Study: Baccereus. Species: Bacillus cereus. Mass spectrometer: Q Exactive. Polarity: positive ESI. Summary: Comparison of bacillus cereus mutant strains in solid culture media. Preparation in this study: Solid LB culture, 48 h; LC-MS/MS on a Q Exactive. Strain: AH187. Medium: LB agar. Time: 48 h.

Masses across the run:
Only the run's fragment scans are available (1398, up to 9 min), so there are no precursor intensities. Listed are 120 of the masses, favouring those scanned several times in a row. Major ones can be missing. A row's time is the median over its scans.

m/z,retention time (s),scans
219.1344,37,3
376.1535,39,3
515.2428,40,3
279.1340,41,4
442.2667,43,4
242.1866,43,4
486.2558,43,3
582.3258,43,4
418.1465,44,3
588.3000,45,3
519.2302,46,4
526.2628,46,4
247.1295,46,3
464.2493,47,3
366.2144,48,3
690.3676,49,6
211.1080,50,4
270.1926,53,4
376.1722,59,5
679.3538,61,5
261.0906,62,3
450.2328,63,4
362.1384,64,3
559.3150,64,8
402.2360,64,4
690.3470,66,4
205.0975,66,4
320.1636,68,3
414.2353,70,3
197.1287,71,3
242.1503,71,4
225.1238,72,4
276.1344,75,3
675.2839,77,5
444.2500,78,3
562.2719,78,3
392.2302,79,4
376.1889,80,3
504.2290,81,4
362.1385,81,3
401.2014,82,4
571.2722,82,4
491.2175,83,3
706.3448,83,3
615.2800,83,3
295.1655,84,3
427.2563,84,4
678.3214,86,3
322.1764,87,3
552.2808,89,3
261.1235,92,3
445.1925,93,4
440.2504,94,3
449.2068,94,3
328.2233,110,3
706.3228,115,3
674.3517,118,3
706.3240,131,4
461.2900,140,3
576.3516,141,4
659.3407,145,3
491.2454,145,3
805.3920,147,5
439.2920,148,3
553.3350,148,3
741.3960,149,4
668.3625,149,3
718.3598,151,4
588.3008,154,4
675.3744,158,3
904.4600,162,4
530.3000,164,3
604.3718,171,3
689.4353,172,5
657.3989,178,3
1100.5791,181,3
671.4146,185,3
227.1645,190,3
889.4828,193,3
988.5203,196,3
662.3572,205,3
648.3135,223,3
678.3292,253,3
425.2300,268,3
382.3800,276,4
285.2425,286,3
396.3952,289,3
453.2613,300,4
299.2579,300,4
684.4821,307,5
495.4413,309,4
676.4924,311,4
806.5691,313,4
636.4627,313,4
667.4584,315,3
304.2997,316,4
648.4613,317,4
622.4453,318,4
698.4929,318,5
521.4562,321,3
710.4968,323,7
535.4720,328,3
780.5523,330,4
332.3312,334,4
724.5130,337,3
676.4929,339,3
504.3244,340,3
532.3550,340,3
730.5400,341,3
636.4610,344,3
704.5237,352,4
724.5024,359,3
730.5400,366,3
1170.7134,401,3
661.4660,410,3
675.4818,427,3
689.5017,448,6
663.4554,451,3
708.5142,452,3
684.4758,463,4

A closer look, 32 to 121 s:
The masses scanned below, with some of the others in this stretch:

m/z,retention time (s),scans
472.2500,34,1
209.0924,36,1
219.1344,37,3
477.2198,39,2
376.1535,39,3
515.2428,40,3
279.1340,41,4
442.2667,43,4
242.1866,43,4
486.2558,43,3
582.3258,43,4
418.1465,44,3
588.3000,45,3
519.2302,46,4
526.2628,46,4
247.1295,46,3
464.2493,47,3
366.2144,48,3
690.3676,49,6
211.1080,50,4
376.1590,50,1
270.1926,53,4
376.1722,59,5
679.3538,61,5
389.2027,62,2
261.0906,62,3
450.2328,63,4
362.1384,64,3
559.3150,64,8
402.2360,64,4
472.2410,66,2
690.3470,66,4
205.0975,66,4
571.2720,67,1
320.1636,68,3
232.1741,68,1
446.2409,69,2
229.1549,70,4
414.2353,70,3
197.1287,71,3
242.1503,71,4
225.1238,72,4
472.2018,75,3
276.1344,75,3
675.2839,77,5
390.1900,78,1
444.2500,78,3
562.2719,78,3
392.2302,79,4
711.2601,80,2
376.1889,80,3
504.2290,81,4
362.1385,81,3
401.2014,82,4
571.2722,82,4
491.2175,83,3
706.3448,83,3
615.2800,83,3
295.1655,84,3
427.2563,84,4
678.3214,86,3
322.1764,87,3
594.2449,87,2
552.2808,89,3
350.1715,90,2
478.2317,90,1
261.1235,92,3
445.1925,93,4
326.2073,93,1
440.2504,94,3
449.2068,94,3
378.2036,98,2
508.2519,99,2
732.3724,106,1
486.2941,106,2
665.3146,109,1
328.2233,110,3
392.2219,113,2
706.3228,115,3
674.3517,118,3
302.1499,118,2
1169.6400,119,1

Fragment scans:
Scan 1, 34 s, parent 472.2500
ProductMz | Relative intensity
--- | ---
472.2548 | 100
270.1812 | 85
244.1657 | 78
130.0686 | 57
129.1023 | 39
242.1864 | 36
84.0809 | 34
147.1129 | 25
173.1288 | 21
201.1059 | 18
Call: By mass alone: 147.1129 C6H15N2O2+, 84.0809 C5H10N+. Possible markers: 84.0809 (lysine or pipecolate immonium).

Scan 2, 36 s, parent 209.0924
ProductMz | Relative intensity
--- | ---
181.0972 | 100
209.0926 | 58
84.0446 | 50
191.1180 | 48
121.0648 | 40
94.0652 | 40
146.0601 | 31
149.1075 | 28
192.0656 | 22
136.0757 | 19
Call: Likely Kynurenine, Nc1ccccc1C(=O)CC(N)C(=O)O (C10H12N2O3, [M+H]+). Confidence 0.83.
Ranked candidates for C10H12N2O3 [M+H]+: Kynurenine, Nc1ccccc1C(=O)CC(N)C(=O)O: 83%; none of these: 17%
Annotated peaks: 84.0446 C4H6NO+; 94.0652 C6H8N+ (*c1ccccc1N); 121.0648 C8H9O+; 136.0757 C8H10NO+ (*CC(=O)c1ccccc1N); 146.0601 C9H8NO+; 181.0972 C9H13N2O2+; 192.0656 C10H10NO3+; 209.0926 precursor

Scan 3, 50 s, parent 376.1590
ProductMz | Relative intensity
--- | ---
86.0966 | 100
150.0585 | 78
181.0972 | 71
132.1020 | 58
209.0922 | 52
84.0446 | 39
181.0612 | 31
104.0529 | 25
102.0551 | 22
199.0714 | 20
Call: By mass alone: 102.0551 C4H8NO2+, 86.0966 C5H12N+, 84.0446 C4H6NO+. Possible markers: 86.0966 (leucine or isoleucine immonium), 84.0446 (glutamate or glutamine fragment).

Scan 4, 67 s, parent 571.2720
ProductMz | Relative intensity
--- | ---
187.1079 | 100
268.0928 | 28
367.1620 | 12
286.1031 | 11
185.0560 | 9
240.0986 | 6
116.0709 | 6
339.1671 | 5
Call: Ion C24H39N6O10+, likely [M+H]+ of C24H38N6O10; structure open. Confidence 0.83.
Annotated peaks: 116.0709 C5H10NO2+; 185.0560 C7H9N2O4+; 187.1079 C8H15N2O3+; 240.0986 C10H14N3O4+; 268.0928 C11H14N3O5+; 286.1031 C11H16N3O6+

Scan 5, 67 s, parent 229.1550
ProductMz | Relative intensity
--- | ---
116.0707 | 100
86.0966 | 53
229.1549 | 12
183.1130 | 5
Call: Tentatively H-Ile-Pro-OH, CCC(C)C(N)C(=O)N1CCCC1C(=O)O or a related isomer (C11H20N2O3, [M+H]+). Confidence 0.51.
Ranked candidates for C11H20N2O3 [M+H]+: H-Ile-Pro-OH, CCC(C)C(N)C(=O)N1CCCC1C(=O)O: 18%; Leucylproline, CC(C)CC(N)C(=O)N1CCCC1C(=O)O: 14%; none of these: 68%
Annotated peaks: 86.0966 C5H12N+; 116.0707 C5H10NO2+; 183.1130 C9H15N2O2+; 229.1549 precursor

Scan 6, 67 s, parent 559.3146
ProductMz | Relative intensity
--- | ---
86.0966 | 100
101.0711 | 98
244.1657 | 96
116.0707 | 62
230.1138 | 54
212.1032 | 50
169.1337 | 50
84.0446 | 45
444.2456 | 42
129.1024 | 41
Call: By mass alone: 116.0707 C5H10NO2+, 101.0711 C4H9N2O+, 86.0966 C5H12N+, 84.0446 C4H6NO+. Possible markers: 86.0966 (leucine or isoleucine immonium), 84.0446 (glutamate or glutamine fragment).

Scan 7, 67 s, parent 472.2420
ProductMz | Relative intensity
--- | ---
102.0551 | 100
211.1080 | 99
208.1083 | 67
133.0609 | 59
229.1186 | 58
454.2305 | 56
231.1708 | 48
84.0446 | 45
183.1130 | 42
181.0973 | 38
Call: Best ion formula, uncertain: C20H34N5O8+. A better scan would help confirm this. Confidence 0.69.
Annotated peaks: 84.0446 C4H6NO+; 102.0551 C4H8NO2+; 133.0609 C4H9N2O3+; 181.0973 C9H13N2O2+; 183.1130 C9H15N2O2+; 208.1083 C10H14N3O2+; 211.1080 C10H15N2O3+; 229.1186 C10H17N2O4+; 231.1708 C11H23N2O3+; 454.2305 C20H32N5O7+

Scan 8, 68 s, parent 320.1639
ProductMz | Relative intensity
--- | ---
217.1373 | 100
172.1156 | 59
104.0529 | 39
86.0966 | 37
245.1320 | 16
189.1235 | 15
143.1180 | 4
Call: Tentatively Met-Leu-Gly, CSCCC(N)C(=O)NC(CC(C)C)C(=O)NCC(=O)O or a related isomer (C13H25N3O4S, [M+H]+). Confidence 0.51. Class: Carboxylic acids and derivatives.
Ranked candidates for C13H25N3O4S [M+H]+: Met-Leu-Gly, CSCCC(N)C(=O)NC(CC(C)C)C(=O)NCC(=O)O: 19%; Met-Ile-Gly, CCC(C)C(NC(=O)C(N)CCSC)C(=O)NCC(=O)O: 11%; none of these: 70%
Annotated peaks: 86.0966 C5H12N+; 104.0529 C4H10NS+; 143.1180 C7H15N2O+; 172.1156 C9H18NS+; 189.1235 C8H17N2O3+; 217.1373 C10H21N2OS+; 245.1320 C11H21N2O2S+

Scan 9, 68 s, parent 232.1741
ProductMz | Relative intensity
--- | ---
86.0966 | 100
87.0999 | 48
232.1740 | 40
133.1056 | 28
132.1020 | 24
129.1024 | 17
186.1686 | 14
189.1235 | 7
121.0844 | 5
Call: Neutral losses: CH2O2 to 186.1686. By mass alone: 86.0966 C5H12N+. Possible markers: 86.0966 (leucine or isoleucine immonium).

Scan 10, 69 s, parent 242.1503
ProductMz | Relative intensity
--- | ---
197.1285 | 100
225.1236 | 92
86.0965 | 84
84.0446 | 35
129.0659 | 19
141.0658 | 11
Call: Tentatively CC(C)CC1NC(=O)C(CCC(N)=O)NC1=O or a related isomer (C11H19N3O3, [M+H]+). Confidence 0.64. Class: Carboxylic acids and derivatives.
Annotated peaks: 84.0446 C4H6NO+; 86.0965 C5H12N+; 129.0659 C5H9N2O2+; 141.0658 C6H9N2O2+; 197.1285 C10H17N2O2+; 225.1236 C11H17N2O3+

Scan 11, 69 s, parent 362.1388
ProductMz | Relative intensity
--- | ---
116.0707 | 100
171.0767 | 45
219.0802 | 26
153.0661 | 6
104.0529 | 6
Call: Tentatively Asp-Met-Pro, CSCCC(NC(=O)C(N)CC(=O)O)C(=O)N1CCCC1C(=O)O or a related isomer (C14H23N3O6S, [M+H]+). Confidence 0.53. Class: Carboxylic acids and derivatives.
Ranked candidates for C14H23N3O6S [M+H]+: Asp-Met-Pro, CSCCC(NC(=O)C(N)CC(=O)O)C(=O)N1CCCC1C(=O)O: 41%; Met-Asp-Pro, CSCCC(N)C(=O)NC(CC(=O)O)C(=O)N1CCCC1C(=O)O: 4%; none of these: 55%
Annotated peaks: 104.0529 C4H10NS+; 116.0707 C5H10NO2+; 153.0661 C7H9N2O2+; 171.0767 C7H11N2O3+; 219.0802 C8H15N2O3S+

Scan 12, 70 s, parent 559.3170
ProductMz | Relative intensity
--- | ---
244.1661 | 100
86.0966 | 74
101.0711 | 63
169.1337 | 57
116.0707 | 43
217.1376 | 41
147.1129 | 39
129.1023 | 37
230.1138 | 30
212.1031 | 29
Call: Candidate ion formulas, none certain: C26H47N4O7S+ 0.11. By mass alone: 147.1129 C6H15N2O2+, 116.0707 C5H10NO2+, 101.0711 C4H9N2O+, 86.0966 C5H12N+. Possible markers: 86.0966 (leucine or isoleucine immonium).

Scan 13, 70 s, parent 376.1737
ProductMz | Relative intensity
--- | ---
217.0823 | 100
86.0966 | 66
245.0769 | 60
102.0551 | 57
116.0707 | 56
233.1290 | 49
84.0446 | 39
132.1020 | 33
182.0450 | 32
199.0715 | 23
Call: Ion C15H26N3O8+, likely [M+H]+ of C15H25N3O8; structure open. A better scan would help confirm this. Confidence 0.82.
Ranked candidates for C15H25N3O8 [M+H]+: Glu-Asp-Ile, CCC(C)C(NC(=O)C(CC(=O)O)NC(=O)C(N)CCC(=O)O)C(=O)O: 22%; Glu-Asp-Leu, CC(C)CC(NC(=O)C(CC(=O)O)NC(=O)C(N)CCC(=O)O)C(=O)O: 7%; none of these: 71%
Annotated peaks: 84.0446 C4H6NO+; 86.0966 C5H12N+; 102.0551 C4H8NO2+; 116.0707 C5H10NO2+; 132.1020 C6H14NO2+; 182.0450 C8H8NO4+; 199.0715 C8H11N2O4+; 217.0823 C8H13N2O5+; 233.1290 C13H17N2O2+; 245.0769 C9H13N2O6+

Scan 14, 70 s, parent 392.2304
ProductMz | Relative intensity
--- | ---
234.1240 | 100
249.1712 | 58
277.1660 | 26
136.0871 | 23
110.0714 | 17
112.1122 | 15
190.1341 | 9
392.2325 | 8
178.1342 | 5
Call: By mass alone: 112.1122 C7H14N+.

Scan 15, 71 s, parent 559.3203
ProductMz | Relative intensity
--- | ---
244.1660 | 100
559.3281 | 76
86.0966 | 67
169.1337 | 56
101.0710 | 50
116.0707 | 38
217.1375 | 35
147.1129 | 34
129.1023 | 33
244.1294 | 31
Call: Candidate ion formulas, none certain: C31H47N2O5S+ 0.14. By mass alone: 147.1129 C6H15N2O2+, 116.0707 C5H10NO2+, 101.0710 C4H9N2O+, 86.0966 C5H12N+. Possible markers: 86.0966 (leucine or isoleucine immonium).

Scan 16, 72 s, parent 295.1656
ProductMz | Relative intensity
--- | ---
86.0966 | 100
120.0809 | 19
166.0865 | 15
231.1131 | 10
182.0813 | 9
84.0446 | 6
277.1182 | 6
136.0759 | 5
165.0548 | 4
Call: Tentatively H-Leu-Tyr-OH, CC(C)CC(N)C(=O)NC(Cc1ccc(O)cc1)C(=O)O or a related isomer (C15H22N2O4, [M+H]+). Confidence 0.56. Class: Carboxylic acids and derivatives.
Annotated peaks: 84.0446 C4H6NO+; 86.0966 C5H12N+; 120.0809 C8H10N+; 136.0759 C8H10NO+; 165.0548 C9H9O3+; 166.0865 C9H12NO2+; 182.0813 C9H12NO3+; 231.1131 C13H15N2O2+

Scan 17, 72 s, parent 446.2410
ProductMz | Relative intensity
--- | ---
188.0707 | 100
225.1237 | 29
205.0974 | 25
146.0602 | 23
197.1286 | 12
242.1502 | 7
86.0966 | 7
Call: Ion C22H32N5O5+, likely [M+H]+ of C22H31N5O5; structure open. Confidence 1.00.
Ranked candidates for C22H31N5O5 [M+H]+: CC(C)CC(NC(=O)C(N)CCC(N)=O)C(=O)NC(Cc1c[nH]c2ccccc12)C(=O)O: 25%; CCC(C)C(NC(=O)C(N)CCC(N)=O)C(=O)NC(Cc1c[nH]c2ccccc12)C(=O)O: 6%; CC(C)CC(N)C(=O)NC(CCC(N)=O)C(=O)NC(Cc1c[nH]c2ccccc12)C(=O)O: 5%; none of these: 64%
Annotated peaks: 86.0966 C5H12N+; 146.0602 C9H8NO+; 188.0707 C11H10NO2+; 197.1286 C10H17N2O2+; 205.0974 C11H13N2O2+; 225.1237 C11H17N2O3+; 242.1502 C11H20N3O3+

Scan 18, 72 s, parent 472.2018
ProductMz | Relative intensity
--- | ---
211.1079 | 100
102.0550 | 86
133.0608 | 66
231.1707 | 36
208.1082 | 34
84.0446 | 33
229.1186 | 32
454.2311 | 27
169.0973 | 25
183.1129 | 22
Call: Best ion formula, uncertain: C19H30N5O9+. A better scan would help confirm this. Confidence 0.58.
Annotated peaks: 84.0446 C4H6NO+; 102.0550 C4H8NO2+; 133.0608 C4H9N2O3+; 169.0973 C8H13N2O2+; 183.1129 C9H15N2O2+; 208.1082 C10H14N3O2+; 211.1079 C10H15N2O3+; 229.1186 C10H17N2O4+; 231.1707 C11H23N2O3+

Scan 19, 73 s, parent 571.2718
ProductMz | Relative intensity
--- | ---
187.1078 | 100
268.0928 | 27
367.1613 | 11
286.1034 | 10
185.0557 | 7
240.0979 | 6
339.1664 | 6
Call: Ion C24H39N6O10+, likely [M+H]+ of C24H38N6O10; structure open. Confidence 0.83.
Annotated peaks: 185.0557 C7H9N2O4+; 187.1078 C8H15N2O3+; 240.0979 C10H14N3O4+; 268.0928 C11H14N3O5+; 286.1034 C11H16N3O6+

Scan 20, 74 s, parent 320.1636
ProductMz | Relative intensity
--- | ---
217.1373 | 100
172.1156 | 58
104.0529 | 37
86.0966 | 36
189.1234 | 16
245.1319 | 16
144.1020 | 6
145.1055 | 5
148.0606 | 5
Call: Tentatively Met-Leu-Gly, CSCCC(N)C(=O)NC(CC(C)C)C(=O)NCC(=O)O or a related isomer (C13H25N3O4S, [M+H]+). Confidence 0.51. Class: Carboxylic acids and derivatives.
Ranked candidates for C13H25N3O4S [M+H]+: Met-Leu-Gly, CSCCC(N)C(=O)NC(CC(C)C)C(=O)NCC(=O)O: 19%; Met-Ile-Gly, CCC(C)C(NC(=O)C(N)CCSC)C(=O)NCC(=O)O: 11%; none of these: 70%
Annotated peaks: 86.0966 C5H12N+; 104.0529 C4H10NS+; 144.1020 C7H14NO2+; 145.1055 C8H17S+; 148.0606 C5H10NO4+; 172.1156 C9H18NS+; 189.1234 C8H17N2O3+; 217.1373 C10H21N2OS+; 245.1319 C11H21N2O2S+

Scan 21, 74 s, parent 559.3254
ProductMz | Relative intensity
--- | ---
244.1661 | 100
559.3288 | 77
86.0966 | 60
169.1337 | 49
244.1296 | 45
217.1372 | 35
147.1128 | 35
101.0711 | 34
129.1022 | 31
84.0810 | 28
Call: Ion C25H47N6O6S+, likely [M+H]+ of C25H46N6O6S; structure open. Confidence 0.87. Class: Polypeptides. A better scan would help confirm this.
Annotated peaks: 84.0810 C5H10N+; 86.0966 C5H12N+; 101.0711 C4H9N2O+; 129.1022 C6H13N2O+; 147.1128 C6H15N2O2+; 169.1337 C9H17N2O+; 217.1372 C10H21N2OS+; 244.1296 C10H18N3O4+; 244.1661 C11H22N3O3+; 559.3288 precursor

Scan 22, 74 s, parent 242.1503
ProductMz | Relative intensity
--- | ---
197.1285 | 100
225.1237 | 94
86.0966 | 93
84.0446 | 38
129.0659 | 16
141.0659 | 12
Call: Tentatively CC(C)CC1NC(=O)C(CCC(N)=O)NC1=O or a related isomer (C11H19N3O3, [M+H]+). Confidence 0.64. Class: Carboxylic acids and derivatives.
Annotated peaks: 84.0446 C4H6NO+; 86.0966 C5H12N+; 129.0659 C5H9N2O2+; 141.0659 C6H9N2O2+; 197.1285 C10H17N2O2+; 225.1237 C11H17N2O3+

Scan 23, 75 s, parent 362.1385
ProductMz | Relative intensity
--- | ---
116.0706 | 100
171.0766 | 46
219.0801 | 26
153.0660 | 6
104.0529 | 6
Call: Tentatively Asp-Met-Pro, CSCCC(NC(=O)C(N)CC(=O)O)C(=O)N1CCCC1C(=O)O or a related isomer (C14H23N3O6S, [M+H]+). Confidence 0.53. Class: Carboxylic acids and derivatives.
Ranked candidates for C14H23N3O6S [M+H]+: Asp-Met-Pro, CSCCC(NC(=O)C(N)CC(=O)O)C(=O)N1CCCC1C(=O)O: 41%; Met-Asp-Pro, CSCCC(N)C(=O)NC(CC(=O)O)C(=O)N1CCCC1C(=O)O: 4%; none of these: 55%
Annotated peaks: 104.0529 C4H10NS+; 116.0706 C5H10NO2+; 153.0660 C7H9N2O2+; 171.0766 C7H11N2O3+; 219.0801 C8H15N2O3S+

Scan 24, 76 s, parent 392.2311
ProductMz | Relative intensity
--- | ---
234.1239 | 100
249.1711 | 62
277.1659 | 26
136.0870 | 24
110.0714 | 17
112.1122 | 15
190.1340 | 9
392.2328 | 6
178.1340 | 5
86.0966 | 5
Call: By mass alone: 112.1122 C7H14N+, 86.0966 C5H12N+.

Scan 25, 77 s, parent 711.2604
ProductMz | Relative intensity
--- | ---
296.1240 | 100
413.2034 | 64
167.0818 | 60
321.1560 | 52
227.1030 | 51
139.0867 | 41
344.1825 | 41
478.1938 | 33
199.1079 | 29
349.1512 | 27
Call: Candidate ion formulas, none certain: C26H44N6O15P+ 0.35. By mass alone: 167.0818 C8H11N2O2+.

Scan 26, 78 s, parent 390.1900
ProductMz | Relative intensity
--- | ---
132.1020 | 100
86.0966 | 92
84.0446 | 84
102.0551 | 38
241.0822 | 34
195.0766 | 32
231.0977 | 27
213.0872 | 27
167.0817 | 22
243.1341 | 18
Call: Tentatively Glu-Glu-Leu, CC(C)CC(NC(=O)C(CCC(=O)O)NC(=O)C(N)CCC(=O)O)C(=O)O or a related isomer (C16H27N3O8, [M+H]+). Confidence 0.52. Class: Polypeptides.
Ranked candidates for C16H27N3O8 [M+H]+: Glu-Glu-Leu, CC(C)CC(NC(=O)C(CCC(=O)O)NC(=O)C(N)CCC(=O)O)C(=O)O: 34%; Glu-Glu-Ile, CCC(C)C(NC(=O)C(CCC(=O)O)NC(=O)C(N)CCC(=O)O)C(=O)O: 10%; none of these: 56%
Annotated peaks: 84.0446 C4H6NO+; 86.0966 C5H12N+; 102.0551 C4H8NO2+; 132.1020 C6H14NO2+; 167.0817 C8H11N2O2+; 195.0766 C9H11N2O3+; 213.0872 C9H13N2O4+; 231.0977 C9H15N2O5+; 241.0822 C10H13N2O5+; 243.1341 C11H19N2O4+

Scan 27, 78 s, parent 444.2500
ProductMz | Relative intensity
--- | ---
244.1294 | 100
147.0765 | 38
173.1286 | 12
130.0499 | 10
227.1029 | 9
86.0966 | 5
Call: Candidate ion formulas, none certain: C24H34N3O5+ 0.65. Top candidate: [M+H]+ of C24H33N3O5. If C24H34N3O5+: assigned ions: 244.1294 C10H18N3O4+, 227.1029 C10H15N2O4+, 173.1286 C8H17N2O2+, 147.0765 C5H11N2O3+, 130.0499 C5H8NO3+, 86.0966 C5H12N+.

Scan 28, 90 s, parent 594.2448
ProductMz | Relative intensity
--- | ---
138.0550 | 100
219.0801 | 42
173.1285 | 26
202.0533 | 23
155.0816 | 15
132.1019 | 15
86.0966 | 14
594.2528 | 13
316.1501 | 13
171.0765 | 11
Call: Ion C23H40N5O11S+, likely [M+H]+ of C23H39N5O11S; structure open. A better scan would help confirm this. Confidence 0.75.
Annotated peaks: 86.0966 C5H12N+; 132.1019 C6H14NO2+; 138.0550 C7H8NO2+; 155.0816 C7H11N2O2+; 171.0765 C7H11N2O3+; 173.1285 C8H17N2O2+; 202.0533 C8H12NO3S+; 316.1501 C13H22N3O6+

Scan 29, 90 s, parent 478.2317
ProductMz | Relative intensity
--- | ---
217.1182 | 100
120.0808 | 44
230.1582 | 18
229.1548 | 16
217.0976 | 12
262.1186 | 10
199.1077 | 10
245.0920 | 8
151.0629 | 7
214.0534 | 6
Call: By mass alone: 120.0808 C8H10N+. Possible markers: 120.0808 (phenylalanine immonium).

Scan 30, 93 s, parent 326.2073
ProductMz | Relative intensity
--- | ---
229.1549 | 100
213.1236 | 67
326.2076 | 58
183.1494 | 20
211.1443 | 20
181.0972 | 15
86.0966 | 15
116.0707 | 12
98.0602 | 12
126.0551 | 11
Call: Ion C16H28N3O4+, likely [M+H]+ of C16H27N3O4; structure open. Confidence 0.99. Class: Polypeptides.
Ranked candidates for C16H27N3O4 [M+H]+: Ile-Pro-Pro, CCC(C)C(N)C(=O)N1CCCC1C(=O)N1CCCC1C(=O)O: 6%; Leu-Pro-Pro, CC(C)CC(N)C(=O)N1CCCC1C(=O)N1CCCC1C(=O)O: 4%; Pro-Pro-Ile, CCC(C)C(NC(=O)C1CCCN1C(=O)C1CCCN1)C(=O)O: 3%; none of these: 87%
Annotated peaks: 86.0966 C5H12N+; 98.0602 C5H8NO+; 116.0707 C5H10NO2+; 126.0551 C6H8NO2+; 181.0972 C9H13N2O2+; 183.1494 C10H19N2O+; 211.1443 C11H19N2O2+; 213.1236 C10H17N2O3+; 229.1549 C11H21N2O3+; 326.2076 precursor

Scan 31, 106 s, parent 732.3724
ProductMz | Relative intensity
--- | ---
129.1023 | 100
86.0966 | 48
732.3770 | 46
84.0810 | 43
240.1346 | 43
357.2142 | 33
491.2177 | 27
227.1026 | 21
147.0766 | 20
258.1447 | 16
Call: Candidate ion formulas, none certain: C37H54N3O12+ 0.15. By mass alone: 147.0766 C5H11N2O3+, 86.0966 C5H12N+, 84.0810 C5H10N+. Possible markers: 86.0966 (leucine or isoleucine immonium), 84.0810 (lysine or pipecolate immonium).

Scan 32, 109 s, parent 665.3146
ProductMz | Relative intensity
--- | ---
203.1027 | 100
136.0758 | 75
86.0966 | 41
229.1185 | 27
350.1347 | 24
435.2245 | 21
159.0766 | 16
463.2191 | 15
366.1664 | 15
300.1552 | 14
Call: Ion C30H45N6O11+, likely [M+H]+ of C30H44N6O11; structure open. Confidence 0.75.
Annotated peaks: 86.0966 C5H12N+; 136.0758 C8H10NO+; 159.0766 C6H11N2O3+; 203.1027 C8H15N2O4+; 229.1185 C10H17N2O4+; 300.1552 C13H22N3O5+; 350.1347 C16H20N3O6+; 366.1664 C17H24N3O6+

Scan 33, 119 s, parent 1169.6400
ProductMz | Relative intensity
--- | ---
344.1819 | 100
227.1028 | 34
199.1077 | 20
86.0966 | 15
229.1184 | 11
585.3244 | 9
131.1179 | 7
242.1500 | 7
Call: Best ion formula, uncertain: C52H89N12O18+. Confidence 0.51.
Annotated peaks: 86.0966 C5H12N+; 131.1179 C6H15N2O+; 199.1077 C9H15N2O3+; 227.1028 C10H15N2O4+; 229.1184 C10H17N2O4+; 242.1500 C11H20N3O3+

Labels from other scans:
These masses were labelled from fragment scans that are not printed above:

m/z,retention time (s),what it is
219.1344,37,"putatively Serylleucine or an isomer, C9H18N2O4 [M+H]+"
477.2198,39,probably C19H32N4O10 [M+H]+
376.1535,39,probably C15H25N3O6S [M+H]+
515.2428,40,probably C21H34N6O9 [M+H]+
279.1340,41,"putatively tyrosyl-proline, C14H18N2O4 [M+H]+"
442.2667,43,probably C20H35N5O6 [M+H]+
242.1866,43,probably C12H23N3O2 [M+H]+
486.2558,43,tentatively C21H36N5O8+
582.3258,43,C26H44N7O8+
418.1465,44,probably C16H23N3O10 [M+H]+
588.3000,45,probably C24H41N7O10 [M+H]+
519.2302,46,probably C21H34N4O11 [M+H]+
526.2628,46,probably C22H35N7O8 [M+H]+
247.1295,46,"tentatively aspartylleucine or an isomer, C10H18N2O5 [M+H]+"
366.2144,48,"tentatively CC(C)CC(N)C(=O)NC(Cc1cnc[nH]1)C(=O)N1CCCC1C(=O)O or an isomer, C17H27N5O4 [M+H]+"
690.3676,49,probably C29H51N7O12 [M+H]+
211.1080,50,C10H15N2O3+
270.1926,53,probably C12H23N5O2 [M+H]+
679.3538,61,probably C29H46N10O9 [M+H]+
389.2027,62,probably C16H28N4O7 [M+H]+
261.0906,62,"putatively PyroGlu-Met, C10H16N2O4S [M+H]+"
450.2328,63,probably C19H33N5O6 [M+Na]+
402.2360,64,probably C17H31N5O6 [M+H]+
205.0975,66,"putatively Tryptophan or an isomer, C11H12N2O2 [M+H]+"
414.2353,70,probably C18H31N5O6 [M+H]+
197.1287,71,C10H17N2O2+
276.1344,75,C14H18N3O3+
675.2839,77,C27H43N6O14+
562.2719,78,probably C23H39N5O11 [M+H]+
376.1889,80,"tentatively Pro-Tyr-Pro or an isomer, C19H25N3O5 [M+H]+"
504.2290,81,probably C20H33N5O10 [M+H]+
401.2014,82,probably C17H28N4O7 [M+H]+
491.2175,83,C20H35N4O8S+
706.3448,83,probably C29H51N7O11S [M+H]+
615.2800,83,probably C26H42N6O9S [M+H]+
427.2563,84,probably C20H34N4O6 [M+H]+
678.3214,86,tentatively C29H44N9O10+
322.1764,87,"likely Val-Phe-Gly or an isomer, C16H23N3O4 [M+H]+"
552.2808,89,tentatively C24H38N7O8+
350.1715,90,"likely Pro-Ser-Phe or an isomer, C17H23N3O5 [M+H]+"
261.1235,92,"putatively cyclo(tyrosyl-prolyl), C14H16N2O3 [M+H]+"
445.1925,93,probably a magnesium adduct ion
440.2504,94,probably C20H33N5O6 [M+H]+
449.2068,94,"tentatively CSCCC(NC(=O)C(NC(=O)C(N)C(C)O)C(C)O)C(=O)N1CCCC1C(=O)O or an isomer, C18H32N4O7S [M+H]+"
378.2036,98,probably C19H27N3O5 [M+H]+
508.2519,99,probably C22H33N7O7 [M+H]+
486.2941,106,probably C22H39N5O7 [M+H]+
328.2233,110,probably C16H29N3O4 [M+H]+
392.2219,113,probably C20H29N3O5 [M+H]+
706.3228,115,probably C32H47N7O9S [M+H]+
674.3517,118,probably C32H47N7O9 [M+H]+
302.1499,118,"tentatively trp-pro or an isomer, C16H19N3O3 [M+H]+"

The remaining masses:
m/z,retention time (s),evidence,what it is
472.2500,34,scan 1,not assigned
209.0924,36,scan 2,"likely Kynurenine, C10H12N2O3 [M+H]+"
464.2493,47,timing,probably [M+Na]+ of the molecule that gives 442.2667 (C20H35N5O6)
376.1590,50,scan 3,not assigned
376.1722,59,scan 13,probably C15H25N3O8 [M+H]+
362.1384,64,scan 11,"tentatively Asp-Met-Pro or an isomer, C14H23N3O6S [M+H]+"
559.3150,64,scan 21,probably C25H46N6O6S [M+H]+
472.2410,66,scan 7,tentatively C20H34N5O8+
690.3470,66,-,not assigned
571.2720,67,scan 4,probably C24H38N6O10 [M+H]+
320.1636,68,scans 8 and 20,"tentatively Met-Leu-Gly or an isomer, C13H25N3O4S [M+H]+"
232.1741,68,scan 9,not assigned
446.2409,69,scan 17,probably C22H31N5O5 [M+H]+
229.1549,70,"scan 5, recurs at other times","tentatively H-Ile-Pro-OH or an isomer, C11H20N2O3 [M+H]+ (perhaps background, or a peak's tail)"
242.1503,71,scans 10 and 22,"tentatively CC(C)CC1NC(=O)C(CCC(N)=O)NC1=O or an isomer, C11H19N3O3 [M+H]+"
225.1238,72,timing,probably [M+H-NH3]+ of the molecule that gives 242.1503 (tentatively CC(C)CC1NC(=O)C(CCC(N)=O)NC1=O or an isomer)
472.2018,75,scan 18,tentatively C19H30N5O9+
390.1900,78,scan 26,"tentatively Glu-Glu-Leu or an isomer, C16H27N3O8 [M+H]+"
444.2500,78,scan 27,not assigned
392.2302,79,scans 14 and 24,not assigned
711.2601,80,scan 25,not assigned
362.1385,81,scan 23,"tentatively Asp-Met-Pro or an isomer, C14H23N3O6S [M+H]+"
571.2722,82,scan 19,probably C24H38N6O10 [M+H]+
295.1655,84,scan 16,"tentatively H-Leu-Tyr-OH or an isomer, C15H22N2O4 [M+H]+"
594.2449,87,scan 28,probably C23H39N5O11S [M+H]+
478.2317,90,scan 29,not assigned
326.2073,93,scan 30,probably C16H27N3O4 [M+H]+
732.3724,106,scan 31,not assigned
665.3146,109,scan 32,probably C30H44N6O11 [M+H]+
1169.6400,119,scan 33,tentatively C52H89N12O18+

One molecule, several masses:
- At 43 s, 2 masses probably come from one molecule, C20H35N5O6: 442.2667 [M+H]+ and 464.2493 [M+Na]+.
- At 71 s, 2 masses probably come from one molecule, tentatively CC(C)CC1NC(=O)C(CCC(N)=O)NC1=O or an isomer (C11H19N3O3): 242.1503 [M+H]+ and 225.1238 [M+H-NH3]+.